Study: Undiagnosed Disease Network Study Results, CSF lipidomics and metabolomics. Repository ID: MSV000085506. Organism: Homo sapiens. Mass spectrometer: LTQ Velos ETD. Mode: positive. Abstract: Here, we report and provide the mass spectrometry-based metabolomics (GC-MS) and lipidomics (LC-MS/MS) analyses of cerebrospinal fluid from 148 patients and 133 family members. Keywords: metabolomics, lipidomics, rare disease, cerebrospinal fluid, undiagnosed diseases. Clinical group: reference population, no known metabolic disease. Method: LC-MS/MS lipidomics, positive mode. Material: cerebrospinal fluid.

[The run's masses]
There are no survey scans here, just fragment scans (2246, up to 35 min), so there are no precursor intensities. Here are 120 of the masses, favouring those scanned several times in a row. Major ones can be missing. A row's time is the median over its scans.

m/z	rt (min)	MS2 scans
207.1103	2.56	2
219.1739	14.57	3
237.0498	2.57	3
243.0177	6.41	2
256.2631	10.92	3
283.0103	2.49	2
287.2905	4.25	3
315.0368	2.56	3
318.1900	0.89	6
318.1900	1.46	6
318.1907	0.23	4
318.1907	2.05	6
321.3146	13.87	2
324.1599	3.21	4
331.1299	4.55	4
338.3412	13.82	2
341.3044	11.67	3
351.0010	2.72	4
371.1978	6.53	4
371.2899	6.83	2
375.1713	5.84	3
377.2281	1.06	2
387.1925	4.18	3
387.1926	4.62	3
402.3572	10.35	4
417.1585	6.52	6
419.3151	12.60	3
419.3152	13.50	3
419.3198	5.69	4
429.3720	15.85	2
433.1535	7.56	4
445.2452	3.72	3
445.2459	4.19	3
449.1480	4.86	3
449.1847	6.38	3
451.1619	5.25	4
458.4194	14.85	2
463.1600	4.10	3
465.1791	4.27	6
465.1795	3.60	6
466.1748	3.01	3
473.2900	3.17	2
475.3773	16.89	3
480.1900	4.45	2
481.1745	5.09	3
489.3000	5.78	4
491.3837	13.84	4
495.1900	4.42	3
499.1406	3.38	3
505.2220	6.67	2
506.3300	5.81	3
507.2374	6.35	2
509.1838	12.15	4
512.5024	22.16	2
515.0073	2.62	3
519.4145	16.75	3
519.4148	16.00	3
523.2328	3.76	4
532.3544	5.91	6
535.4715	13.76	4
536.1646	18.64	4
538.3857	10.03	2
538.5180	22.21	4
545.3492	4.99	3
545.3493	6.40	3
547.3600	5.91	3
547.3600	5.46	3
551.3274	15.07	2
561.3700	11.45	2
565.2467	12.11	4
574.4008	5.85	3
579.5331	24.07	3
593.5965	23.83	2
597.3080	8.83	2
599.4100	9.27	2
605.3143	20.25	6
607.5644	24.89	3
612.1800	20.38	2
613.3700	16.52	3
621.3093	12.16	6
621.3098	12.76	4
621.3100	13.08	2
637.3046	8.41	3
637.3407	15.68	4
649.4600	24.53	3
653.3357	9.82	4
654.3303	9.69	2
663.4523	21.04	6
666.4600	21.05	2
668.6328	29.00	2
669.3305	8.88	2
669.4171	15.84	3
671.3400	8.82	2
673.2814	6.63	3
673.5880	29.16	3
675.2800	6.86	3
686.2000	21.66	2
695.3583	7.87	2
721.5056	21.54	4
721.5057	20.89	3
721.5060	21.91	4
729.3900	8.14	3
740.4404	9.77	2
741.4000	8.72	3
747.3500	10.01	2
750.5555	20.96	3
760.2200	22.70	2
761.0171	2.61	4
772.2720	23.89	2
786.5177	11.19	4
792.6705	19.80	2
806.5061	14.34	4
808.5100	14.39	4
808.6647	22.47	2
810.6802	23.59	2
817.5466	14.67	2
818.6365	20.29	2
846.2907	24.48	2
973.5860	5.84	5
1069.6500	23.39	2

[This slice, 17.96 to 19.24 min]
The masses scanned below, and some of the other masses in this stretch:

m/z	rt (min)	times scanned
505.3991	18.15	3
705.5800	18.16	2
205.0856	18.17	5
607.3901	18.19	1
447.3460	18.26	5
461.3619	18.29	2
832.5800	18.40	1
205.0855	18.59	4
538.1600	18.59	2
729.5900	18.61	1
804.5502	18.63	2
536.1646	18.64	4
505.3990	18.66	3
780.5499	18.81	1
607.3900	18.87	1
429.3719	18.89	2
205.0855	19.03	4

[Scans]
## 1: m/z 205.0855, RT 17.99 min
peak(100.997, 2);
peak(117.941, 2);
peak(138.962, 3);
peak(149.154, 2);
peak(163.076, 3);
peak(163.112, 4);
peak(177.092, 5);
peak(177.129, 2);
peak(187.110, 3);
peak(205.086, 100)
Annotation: Ion formula probably C12H13O3+.

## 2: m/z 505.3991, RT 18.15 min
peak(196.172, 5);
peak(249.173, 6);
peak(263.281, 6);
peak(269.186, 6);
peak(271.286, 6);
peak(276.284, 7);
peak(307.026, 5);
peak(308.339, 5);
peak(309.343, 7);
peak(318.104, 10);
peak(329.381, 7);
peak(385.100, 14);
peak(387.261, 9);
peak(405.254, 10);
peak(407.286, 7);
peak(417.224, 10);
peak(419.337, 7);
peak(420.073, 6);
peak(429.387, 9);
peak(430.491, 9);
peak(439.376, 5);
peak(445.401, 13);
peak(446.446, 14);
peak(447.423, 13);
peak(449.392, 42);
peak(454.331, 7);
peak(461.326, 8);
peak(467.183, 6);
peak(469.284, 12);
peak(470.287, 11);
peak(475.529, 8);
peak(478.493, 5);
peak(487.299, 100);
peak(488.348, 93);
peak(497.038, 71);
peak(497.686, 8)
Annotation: Ion formula probably C30H53N2O4+. This scan alone may not settle the call. Much of the strong signal is not assigned to this ion.

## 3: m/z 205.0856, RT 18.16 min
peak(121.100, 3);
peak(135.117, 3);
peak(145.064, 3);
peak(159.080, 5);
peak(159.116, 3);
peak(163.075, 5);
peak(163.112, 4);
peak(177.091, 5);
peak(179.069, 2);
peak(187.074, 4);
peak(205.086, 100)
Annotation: Ion formula probably C12H13O3+. Estimated probability 0.80.

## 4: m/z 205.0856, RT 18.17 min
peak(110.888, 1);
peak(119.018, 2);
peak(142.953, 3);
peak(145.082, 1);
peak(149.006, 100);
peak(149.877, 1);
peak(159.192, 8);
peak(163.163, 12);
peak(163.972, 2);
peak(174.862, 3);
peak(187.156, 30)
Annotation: Ion formula probably C12H13O3+. This scan alone may not settle the call. Much of the strong signal is not assigned to this ion.

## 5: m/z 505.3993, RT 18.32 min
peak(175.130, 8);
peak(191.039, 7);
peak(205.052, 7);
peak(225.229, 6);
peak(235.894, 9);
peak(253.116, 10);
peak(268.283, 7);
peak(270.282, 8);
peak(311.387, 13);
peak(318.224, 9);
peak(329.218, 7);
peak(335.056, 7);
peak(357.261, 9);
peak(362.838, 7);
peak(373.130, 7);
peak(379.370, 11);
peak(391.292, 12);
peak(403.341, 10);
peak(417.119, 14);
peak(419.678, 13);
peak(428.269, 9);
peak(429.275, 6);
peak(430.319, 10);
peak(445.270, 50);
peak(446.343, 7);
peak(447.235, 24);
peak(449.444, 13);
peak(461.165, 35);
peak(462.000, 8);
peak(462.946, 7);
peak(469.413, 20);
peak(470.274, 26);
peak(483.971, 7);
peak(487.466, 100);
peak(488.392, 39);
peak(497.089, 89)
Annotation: Ion formula probably C30H53N2O4+. This scan alone may not settle the call. Much of the strong signal is not assigned to this ion.

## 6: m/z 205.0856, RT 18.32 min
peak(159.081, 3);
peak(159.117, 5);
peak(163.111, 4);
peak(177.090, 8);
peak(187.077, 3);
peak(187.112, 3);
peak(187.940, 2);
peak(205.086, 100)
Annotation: Ion formula probably C12H13O3+. Estimated probability 0.80.

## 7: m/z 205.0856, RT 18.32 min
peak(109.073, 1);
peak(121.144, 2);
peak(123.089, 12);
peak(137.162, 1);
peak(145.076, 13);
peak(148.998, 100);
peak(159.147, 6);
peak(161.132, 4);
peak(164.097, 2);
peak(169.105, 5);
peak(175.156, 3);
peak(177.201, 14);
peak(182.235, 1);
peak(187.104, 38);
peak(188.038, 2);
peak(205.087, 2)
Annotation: Ion formula probably C12H13O3+. This scan alone may not settle the call. Much of the strong signal is not assigned to this ion.

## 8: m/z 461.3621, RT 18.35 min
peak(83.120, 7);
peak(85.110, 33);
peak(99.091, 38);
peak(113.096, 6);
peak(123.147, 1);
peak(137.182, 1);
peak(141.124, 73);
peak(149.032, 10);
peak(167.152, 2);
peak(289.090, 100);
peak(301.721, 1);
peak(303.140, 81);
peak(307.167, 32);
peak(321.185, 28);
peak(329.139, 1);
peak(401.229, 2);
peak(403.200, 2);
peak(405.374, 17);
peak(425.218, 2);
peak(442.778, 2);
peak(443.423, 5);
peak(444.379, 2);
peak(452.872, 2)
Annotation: Ion formula probably C29H49O4+. This scan alone may not settle the call. Much of the strong signal is not assigned to this ion.

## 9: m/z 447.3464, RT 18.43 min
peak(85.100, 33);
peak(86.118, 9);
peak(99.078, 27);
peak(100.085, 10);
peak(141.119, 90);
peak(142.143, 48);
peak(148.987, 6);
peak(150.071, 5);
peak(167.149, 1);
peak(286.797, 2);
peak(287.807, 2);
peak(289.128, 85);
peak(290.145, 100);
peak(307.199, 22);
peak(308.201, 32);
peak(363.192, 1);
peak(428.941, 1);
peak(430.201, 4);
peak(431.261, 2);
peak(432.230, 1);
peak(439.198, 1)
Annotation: Ion formula probably C28H47O4+. This scan alone may not settle the call. Much of the strong signal is not assigned to this ion.

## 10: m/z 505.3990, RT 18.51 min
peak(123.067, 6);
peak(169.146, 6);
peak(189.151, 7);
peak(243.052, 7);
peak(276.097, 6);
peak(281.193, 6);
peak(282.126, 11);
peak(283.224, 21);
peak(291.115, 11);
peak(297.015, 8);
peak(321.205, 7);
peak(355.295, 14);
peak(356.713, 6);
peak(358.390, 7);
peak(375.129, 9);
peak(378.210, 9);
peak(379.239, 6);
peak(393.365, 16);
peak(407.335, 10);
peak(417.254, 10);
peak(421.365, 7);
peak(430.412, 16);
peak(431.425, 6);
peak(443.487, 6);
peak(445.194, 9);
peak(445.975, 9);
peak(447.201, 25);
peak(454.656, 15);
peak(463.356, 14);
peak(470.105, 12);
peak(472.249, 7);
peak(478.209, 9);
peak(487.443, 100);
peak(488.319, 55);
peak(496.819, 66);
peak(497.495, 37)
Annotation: Ion formula probably C30H53N2O4+. This scan alone may not settle the call.

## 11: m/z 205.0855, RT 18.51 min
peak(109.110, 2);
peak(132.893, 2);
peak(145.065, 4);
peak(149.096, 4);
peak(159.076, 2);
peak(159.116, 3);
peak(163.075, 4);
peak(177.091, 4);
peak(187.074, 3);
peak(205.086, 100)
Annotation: The ion is C12H13O3+. Estimated probability 1.00.

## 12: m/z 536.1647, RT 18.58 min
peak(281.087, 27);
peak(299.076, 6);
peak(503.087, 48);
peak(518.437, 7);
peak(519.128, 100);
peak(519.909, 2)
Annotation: Reads as siloxane background ion. This scan alone may not settle the call. Estimated probability 0.93.

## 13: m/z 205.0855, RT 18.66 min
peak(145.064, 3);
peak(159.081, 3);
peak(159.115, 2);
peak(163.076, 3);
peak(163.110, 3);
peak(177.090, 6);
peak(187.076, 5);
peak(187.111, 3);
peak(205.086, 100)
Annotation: Ion formula probably C12H13O3+.

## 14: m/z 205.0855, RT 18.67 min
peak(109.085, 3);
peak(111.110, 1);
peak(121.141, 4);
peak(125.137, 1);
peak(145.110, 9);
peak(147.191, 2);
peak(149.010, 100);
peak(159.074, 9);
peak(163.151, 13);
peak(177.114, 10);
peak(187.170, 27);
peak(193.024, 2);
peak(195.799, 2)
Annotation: Ion formula probably C12H13O3+. This scan alone may not settle the call. Much of the strong signal is not assigned to this ion.

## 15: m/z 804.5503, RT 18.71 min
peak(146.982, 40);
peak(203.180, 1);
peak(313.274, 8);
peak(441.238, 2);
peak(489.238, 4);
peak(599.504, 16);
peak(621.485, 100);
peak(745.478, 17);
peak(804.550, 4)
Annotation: Likely formula C44H80NO8P ([M+Na]+, ion C44H80NNaO8P+). Estimated probability 0.95.

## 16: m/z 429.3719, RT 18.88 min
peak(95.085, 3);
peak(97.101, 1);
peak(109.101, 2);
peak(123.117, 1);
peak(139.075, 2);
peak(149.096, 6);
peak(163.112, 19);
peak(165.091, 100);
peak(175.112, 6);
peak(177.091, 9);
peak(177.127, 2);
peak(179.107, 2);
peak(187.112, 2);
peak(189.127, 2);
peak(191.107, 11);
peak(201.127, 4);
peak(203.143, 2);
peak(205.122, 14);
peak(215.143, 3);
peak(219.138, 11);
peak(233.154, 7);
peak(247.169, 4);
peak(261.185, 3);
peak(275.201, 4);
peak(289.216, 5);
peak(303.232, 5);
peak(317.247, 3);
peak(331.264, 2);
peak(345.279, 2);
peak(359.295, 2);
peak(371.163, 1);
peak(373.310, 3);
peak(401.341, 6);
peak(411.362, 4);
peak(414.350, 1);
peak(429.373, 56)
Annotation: The ion is C29H49O2+. Estimated probability 0.99.
Structure candidates for C29H48O2 [M+H]+, most likely first:
  Cc1c(C)c2c(c(C)c1O)C=CC(C)(CCCC(C)CCCC(C)CCCC(C)C)O2, p=0.27
  C=C(C)C(CCC(C)CCCC(C)C)CCC1(C)CCc2c(C)c(O)c(C)c(C)c2O1, p=0.04
  none of these, p=0.69

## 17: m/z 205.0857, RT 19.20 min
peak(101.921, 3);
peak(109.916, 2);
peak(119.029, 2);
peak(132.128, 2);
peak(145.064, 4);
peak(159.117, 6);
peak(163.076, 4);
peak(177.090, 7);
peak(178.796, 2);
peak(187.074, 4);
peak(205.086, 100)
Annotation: The ion is C12H13O3+. Estimated probability 0.92.

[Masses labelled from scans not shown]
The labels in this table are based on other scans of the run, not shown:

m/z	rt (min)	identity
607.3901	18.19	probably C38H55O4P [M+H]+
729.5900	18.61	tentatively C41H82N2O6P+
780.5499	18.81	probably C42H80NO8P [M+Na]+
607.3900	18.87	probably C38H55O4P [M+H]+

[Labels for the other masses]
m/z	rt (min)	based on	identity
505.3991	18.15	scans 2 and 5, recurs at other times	tentatively C30H53N2O4+ (the spectrum may be mixed) (perhaps background, or a peak's tail)
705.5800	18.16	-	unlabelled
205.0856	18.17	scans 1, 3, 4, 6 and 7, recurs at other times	tentatively C12H13O3+ (perhaps background, or a peak's tail)
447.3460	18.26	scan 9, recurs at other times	tentatively C28H47O4+ (the spectrum may be mixed) (perhaps background, or a peak's tail)
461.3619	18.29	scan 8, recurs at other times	tentatively C29H49O4+ (the spectrum may be mixed) (perhaps background, or a peak's tail)
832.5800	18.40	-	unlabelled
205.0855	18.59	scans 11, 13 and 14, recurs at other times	C12H13O3+ (perhaps background, or a peak's tail)
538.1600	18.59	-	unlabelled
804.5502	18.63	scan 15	probably C44H80NO8P [M+Na]+
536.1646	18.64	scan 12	probably a siloxane background ion
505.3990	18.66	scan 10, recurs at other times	tentatively C30H53N2O4+ (perhaps background, or a peak's tail)
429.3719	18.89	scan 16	C29H49O2+
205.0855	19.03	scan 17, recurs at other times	C12H13O3+ (perhaps background, or a peak's tail)